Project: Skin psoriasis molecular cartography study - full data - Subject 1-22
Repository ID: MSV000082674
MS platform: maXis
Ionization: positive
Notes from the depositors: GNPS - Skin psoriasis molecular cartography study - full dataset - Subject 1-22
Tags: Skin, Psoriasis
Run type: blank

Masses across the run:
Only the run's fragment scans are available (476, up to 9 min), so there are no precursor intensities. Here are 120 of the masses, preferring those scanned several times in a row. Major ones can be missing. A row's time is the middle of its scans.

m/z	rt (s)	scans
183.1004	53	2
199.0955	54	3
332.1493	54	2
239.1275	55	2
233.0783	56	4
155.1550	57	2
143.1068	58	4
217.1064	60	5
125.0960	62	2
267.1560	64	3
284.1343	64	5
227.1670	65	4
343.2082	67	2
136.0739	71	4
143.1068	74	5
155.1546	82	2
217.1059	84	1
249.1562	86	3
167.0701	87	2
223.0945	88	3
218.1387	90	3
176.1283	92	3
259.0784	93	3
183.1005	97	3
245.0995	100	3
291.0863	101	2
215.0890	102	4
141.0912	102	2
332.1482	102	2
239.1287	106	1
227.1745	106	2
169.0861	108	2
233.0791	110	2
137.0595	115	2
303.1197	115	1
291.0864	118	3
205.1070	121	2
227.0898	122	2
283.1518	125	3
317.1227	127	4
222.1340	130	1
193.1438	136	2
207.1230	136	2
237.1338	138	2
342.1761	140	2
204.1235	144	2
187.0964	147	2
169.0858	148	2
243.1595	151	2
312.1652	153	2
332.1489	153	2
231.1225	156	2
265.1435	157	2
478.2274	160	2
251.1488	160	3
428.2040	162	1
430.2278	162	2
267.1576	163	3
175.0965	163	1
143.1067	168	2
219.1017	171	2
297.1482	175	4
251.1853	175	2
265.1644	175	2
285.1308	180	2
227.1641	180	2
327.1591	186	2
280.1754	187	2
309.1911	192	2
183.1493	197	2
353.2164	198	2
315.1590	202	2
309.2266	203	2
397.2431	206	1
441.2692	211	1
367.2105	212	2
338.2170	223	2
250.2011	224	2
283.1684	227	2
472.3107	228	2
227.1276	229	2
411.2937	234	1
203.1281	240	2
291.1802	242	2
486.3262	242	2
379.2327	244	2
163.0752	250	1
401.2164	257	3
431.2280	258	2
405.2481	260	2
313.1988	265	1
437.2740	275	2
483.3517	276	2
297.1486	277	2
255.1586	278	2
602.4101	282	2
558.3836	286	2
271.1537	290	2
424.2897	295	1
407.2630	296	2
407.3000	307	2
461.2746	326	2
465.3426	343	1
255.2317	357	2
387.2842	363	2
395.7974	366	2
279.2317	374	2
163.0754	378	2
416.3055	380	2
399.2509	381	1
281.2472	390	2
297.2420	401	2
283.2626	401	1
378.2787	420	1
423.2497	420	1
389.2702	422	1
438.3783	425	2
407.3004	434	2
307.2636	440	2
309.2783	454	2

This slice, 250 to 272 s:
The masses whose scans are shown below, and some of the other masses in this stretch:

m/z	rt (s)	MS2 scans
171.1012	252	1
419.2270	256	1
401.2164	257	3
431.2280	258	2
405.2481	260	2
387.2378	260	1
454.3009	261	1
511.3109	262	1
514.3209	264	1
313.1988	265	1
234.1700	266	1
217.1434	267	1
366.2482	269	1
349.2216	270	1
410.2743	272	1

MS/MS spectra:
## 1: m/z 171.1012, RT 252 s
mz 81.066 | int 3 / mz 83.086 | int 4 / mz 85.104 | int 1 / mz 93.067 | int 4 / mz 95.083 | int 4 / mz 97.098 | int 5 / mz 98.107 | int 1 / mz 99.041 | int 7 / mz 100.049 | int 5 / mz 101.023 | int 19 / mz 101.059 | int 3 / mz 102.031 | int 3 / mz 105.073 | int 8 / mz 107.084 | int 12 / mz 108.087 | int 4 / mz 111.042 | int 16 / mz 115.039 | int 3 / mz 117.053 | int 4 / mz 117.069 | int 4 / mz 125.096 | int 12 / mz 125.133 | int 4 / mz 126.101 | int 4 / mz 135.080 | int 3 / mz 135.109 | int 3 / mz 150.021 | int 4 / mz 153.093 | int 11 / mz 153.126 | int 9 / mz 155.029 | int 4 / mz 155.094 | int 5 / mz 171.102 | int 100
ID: Ion C9H15O3+, likely [M+H]+ of C9H14O3; structure open.

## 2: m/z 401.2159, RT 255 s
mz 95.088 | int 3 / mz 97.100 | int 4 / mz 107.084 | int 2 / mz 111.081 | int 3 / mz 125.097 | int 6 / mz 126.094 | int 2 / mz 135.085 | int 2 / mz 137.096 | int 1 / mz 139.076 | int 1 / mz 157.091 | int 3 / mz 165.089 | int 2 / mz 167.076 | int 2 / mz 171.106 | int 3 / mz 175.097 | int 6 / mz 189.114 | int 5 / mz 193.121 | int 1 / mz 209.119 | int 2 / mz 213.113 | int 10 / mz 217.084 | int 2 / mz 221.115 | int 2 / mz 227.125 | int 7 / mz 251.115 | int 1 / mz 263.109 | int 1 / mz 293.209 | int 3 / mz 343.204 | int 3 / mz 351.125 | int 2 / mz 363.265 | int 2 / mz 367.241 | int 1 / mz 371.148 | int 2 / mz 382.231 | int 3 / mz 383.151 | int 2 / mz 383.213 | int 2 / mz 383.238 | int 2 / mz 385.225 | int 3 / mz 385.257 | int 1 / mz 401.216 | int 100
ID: Best ion formula, uncertain: C20H33O8+. This ion alone may not settle the call.

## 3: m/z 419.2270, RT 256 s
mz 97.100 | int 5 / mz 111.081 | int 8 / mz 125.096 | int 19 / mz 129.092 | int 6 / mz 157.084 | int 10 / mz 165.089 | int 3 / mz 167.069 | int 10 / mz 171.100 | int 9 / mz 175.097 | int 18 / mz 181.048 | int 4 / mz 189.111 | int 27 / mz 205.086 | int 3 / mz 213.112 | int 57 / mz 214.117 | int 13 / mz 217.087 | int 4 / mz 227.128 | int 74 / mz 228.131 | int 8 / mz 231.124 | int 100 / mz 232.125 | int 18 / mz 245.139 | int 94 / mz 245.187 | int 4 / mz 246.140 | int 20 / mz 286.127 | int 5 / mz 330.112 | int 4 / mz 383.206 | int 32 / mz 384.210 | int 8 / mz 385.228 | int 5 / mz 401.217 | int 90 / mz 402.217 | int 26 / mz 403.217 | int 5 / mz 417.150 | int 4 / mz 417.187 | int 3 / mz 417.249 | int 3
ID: Best ion formula, uncertain: C20H35O9+.
Fragment ions: 401.217: C20H33O8+ loss of H2O; 383.206: C20H31O7+ loss of 2 H2O; 245.139: C12H21O5+; 231.124: C11H19O5+; 227.128: C12H19O4+; 213.112: C11H17O4+; 189.111: C9H17O4+; 175.097: C8H15O4+; 167.069: C9H11O3+; 129.092: C7H13O2+; 125.096: C8H13O+; 111.081: C7H11O+; 97.100: C7H13+

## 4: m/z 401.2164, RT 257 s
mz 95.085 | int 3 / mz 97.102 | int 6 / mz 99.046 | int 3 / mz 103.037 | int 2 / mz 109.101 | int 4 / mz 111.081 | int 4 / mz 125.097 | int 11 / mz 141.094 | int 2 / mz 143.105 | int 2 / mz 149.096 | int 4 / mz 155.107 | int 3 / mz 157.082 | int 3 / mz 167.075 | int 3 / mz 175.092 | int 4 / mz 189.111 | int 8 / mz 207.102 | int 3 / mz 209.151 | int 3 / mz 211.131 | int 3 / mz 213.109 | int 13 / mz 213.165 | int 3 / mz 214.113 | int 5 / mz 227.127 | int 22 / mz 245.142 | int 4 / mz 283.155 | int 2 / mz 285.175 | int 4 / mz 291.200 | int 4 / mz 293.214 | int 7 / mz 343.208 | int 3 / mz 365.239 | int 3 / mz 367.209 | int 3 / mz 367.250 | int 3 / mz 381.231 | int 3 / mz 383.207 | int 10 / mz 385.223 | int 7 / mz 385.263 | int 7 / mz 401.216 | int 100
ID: Best ion formula, uncertain: C20H33O8+.

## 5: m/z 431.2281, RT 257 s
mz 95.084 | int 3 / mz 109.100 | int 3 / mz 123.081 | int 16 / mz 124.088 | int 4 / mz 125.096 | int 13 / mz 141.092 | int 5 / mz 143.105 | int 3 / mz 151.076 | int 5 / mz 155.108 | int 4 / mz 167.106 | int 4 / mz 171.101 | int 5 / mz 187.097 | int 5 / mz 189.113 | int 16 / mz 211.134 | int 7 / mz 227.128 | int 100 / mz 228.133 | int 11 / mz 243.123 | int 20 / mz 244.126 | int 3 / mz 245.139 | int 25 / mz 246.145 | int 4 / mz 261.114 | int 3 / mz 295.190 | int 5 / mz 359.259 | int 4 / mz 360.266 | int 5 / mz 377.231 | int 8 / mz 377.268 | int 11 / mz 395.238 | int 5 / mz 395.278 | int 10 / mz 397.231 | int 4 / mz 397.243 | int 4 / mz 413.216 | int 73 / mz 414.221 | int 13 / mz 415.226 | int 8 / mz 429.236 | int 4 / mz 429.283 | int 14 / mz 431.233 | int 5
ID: Ion C21H35O9+, likely [M+H]+ of C21H34O9; structure open. Estimated probability 0.84.
Fragment ions: 413.216: C21H33O8+ loss of H2O; 295.190: C17H27O4+; 245.139: C12H21O5+; 243.123: C12H19O5+; 227.128: C12H19O4+; 211.134: C12H19O3+; 189.113: C9H17O4+; 187.097: C9H15O4+; 171.101: C9H15O3+; 167.106: C10H15O2+; 151.076: C9H11O2+; 141.092: C8H13O2+; 125.096: C8H13O+; 123.081: C8H11O+

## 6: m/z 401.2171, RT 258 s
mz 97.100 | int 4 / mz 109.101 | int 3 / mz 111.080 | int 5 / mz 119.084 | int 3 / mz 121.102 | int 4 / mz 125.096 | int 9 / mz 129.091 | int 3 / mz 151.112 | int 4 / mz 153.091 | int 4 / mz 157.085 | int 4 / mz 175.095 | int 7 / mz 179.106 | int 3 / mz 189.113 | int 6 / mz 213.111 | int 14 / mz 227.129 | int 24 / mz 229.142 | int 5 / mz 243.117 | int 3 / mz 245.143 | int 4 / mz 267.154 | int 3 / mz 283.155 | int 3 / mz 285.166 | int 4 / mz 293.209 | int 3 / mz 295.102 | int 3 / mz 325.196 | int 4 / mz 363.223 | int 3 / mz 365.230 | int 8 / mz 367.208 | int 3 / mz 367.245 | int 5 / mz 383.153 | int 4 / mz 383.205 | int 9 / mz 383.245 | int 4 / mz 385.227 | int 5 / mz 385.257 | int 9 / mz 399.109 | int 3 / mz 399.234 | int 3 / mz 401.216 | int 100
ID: Best ion formula, uncertain: C20H33O8+. Estimated probability 0.60.
Fragment ions: 401.216: C20H33O8+ precursor; 383.205: C20H31O7+ loss of H2O; 293.209: C18H29O3+; 283.155: C15H23O5+; 229.142: C12H21O4+; 227.129: C12H19O4+; 213.111: C11H17O4+; 179.106: C11H15O2+; 175.095: C8H15O4+; 157.085: C8H13O3+; 153.091: C9H13O2+; 151.112: C10H15O+; 129.091: C7H13O2+; 125.096: C8H13O+; 121.102: C9H13+; 111.080: C7H11O+; 109.101: C8H13+

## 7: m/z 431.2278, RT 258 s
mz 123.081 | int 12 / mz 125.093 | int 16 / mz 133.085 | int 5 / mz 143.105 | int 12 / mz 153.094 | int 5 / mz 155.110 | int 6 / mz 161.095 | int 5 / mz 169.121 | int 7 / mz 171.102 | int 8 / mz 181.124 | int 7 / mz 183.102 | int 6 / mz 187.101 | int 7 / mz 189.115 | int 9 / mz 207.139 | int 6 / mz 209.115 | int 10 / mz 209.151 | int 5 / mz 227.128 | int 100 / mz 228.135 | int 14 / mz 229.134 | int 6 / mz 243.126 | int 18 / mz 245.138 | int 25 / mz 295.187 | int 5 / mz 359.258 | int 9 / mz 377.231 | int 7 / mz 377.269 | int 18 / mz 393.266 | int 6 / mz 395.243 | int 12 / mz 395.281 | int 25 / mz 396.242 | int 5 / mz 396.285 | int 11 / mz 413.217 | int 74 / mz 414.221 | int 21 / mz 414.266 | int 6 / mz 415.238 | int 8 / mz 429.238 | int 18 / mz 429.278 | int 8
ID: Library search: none. Candidate ion formulas, none certain: C22H31N4O5+, score 0.28. Neutral losses: H2O to 413.217. Fragments with one fitting formula: 123.081 C8H11O+.

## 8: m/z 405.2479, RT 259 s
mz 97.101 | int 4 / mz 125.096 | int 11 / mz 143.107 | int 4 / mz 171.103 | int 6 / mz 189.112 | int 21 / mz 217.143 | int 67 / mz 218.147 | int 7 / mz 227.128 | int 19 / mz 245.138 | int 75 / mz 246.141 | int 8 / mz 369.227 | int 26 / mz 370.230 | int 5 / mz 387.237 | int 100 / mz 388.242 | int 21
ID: Best ion formula, uncertain: C20H37O8+.
Fragment ions: 387.237: C20H35O7+ loss of H2O; 369.227: C20H33O6+ loss of 2 H2O; 245.138: C12H21O5+; 227.128: C12H19O4+; 217.143: C11H21O4+; 189.112: C9H17O4+; 125.096: C8H13O+; 97.101: C7H13+

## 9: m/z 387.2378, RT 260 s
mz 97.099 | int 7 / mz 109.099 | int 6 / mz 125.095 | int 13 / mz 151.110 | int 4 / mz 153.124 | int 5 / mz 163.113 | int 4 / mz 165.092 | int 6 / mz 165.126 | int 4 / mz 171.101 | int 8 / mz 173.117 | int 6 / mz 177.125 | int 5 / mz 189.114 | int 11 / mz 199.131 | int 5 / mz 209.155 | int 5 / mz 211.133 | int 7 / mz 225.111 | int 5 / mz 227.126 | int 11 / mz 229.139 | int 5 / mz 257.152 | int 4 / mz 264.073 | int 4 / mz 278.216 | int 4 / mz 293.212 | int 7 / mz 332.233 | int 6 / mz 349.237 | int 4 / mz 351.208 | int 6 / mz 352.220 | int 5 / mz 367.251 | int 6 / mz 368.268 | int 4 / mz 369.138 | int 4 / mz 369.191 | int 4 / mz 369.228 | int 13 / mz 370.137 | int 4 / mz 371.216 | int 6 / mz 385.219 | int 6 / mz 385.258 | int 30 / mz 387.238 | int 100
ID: Best ion formula, uncertain: C20H35O7+. A better scan would help confirm this.

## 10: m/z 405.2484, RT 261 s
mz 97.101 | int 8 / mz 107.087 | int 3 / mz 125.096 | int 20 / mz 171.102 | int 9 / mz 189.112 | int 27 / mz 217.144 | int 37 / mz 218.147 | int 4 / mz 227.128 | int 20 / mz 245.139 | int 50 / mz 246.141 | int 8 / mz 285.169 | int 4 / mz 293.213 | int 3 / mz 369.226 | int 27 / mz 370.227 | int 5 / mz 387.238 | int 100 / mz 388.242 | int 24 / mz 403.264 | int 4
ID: Best ion formula, uncertain: C20H37O8+.
Fragment ions: 387.238: C20H35O7+ loss of H2O; 369.226: C20H33O6+ loss of 2 H2O; 245.139: C12H21O5+; 227.128: C12H19O4+; 217.144: C11H21O4+; 189.112: C9H17O4+; 171.102: C9H15O3+; 125.096: C8H13O+; 97.101: C7H13+

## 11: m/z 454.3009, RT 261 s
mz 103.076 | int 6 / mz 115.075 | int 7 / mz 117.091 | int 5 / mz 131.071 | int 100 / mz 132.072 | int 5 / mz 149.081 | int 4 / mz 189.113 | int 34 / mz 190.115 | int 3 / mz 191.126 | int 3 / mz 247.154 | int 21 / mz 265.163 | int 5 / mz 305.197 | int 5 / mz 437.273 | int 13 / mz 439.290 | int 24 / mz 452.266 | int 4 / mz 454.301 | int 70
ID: Ion C21H44NO9+, likely [M+NH4]+ of C21H40O9; structure open. Estimated probability 0.85.
Fragment ions: 454.301: C21H44NO9+ precursor; 437.273: C21H41O9+ loss of NH3; 305.197: C15H29O6+; 265.163: C12H25O6+; 247.154: C12H23O5+; 189.113: C9H17O4+; 131.071: C6H11O3+; 117.091: C6H13O2+; 115.075: C6H11O2+; 103.076: C5H11O2+

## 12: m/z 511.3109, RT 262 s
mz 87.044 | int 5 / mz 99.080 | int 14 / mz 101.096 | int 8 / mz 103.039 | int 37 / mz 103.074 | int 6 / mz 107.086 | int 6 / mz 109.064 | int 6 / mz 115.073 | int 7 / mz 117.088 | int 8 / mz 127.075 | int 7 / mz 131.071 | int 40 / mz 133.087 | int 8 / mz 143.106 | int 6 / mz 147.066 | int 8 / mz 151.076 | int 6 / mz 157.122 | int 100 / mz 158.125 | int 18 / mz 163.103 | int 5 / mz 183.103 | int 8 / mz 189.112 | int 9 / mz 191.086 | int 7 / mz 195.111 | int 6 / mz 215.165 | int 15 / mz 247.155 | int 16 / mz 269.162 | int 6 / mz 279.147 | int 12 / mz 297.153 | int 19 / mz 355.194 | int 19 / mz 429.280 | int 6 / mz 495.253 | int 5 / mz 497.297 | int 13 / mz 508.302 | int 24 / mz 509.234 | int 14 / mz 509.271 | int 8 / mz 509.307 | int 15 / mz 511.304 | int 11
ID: Ion C24H47O11+, likely [M+H]+ of C24H46O11; structure open. Estimated probability 0.89.
Fragment ions: 497.297: C23H45O11+ loss of CH2; 355.194: C15H31O9+; 297.153: C12H25O8+; 247.155: C12H23O5+; 215.165: C12H23O3+; 191.086: C15H11+; 189.112: C9H17O4+; 157.122: C9H17O2+; 151.076: C9H11O2+; 147.066: C6H11O4+; 143.106: C8H15O2+; 133.087: C6H13O3+; 131.071: C6H11O3+; 127.075: C7H11O2+; 109.064: C7H9O+; 107.086: C8H11+; 103.074: C5H11O2+; 103.039: C4H7O3+; 101.096: C6H13O+; 99.080: C6H11O+; 87.044: C4H7O2+

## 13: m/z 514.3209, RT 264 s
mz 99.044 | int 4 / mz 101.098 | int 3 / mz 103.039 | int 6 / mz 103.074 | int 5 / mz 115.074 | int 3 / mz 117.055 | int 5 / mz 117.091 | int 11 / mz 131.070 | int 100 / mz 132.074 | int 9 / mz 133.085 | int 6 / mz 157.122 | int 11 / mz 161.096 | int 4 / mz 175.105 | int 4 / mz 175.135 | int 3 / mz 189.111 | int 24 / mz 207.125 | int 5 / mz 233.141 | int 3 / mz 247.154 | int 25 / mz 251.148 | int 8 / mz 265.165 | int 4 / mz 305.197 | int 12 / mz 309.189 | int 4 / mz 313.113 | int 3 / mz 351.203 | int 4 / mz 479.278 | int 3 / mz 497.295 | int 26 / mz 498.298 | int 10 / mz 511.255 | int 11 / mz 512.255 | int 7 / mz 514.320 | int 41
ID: Best ion formula, uncertain: C23H48NO11+. The call may need more than this one scan. Estimated probability 0.57.
Fragment ions: 514.320: C23H48NO11+ precursor; 497.295: C23H45O11+ loss of NH3; 351.203: C16H31O8+; 305.197: C15H29O6+; 251.148: C11H23O6+; 247.154: C12H23O5+; 189.111: C9H17O4+; 157.122: C9H17O2+; 133.085: C6H13O3+; 131.070: C6H11O3+; 117.091: C6H13O2+; 117.055: C5H9O3+; 103.039: C4H7O3+

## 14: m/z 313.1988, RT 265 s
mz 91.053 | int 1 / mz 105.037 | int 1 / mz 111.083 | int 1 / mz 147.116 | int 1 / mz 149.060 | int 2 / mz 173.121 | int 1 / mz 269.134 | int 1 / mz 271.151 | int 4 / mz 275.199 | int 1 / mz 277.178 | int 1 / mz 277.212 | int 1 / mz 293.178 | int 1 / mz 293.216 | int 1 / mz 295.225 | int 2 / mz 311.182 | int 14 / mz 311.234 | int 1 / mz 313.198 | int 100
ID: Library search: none. No confident formula. Neutral losses: C3H6 to 271.151.

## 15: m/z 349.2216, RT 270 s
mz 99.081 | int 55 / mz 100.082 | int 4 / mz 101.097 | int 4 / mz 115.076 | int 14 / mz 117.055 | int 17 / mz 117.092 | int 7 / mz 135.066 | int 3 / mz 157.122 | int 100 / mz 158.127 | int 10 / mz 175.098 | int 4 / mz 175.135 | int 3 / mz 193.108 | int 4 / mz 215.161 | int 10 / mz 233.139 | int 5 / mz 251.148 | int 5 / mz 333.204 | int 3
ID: Best ion formula, uncertain: C17H33O7+. Estimated probability 0.69.
Fragment ions: 251.148: C11H23O6+ loss of C6H10O; 233.139: C11H21O5+; 157.122: C9H17O2+; 117.092: C6H13O2+; 117.055: C5H9O3+; 115.076: C6H11O2+; 99.081: C6H11O+

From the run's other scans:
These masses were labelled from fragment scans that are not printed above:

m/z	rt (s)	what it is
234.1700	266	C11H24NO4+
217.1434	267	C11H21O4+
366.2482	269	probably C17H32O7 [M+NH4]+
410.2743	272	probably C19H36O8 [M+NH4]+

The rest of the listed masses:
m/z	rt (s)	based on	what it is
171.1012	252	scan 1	probably C9H14O3 [M+H]+
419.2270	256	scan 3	tentatively C20H35O9+
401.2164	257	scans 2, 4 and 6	tentatively C20H33O8+
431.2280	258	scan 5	probably C21H34O9 [M+H]+
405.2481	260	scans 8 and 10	tentatively C20H37O8+
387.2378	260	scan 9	tentatively C20H35O7+
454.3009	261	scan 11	probably C21H40O9 [M+NH4]+
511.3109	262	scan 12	probably C24H46O11 [M+H]+
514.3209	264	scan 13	tentatively C23H48NO11+
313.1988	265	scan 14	no label
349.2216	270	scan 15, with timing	probably [M+H]+ of the molecule that gives 366.2482 (C17H32O7)

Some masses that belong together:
- At 269 s, 2 masses probably come from one molecule, C17H32O7: 366.2482 [M+NH4]+ and 349.2216 [M+H]+.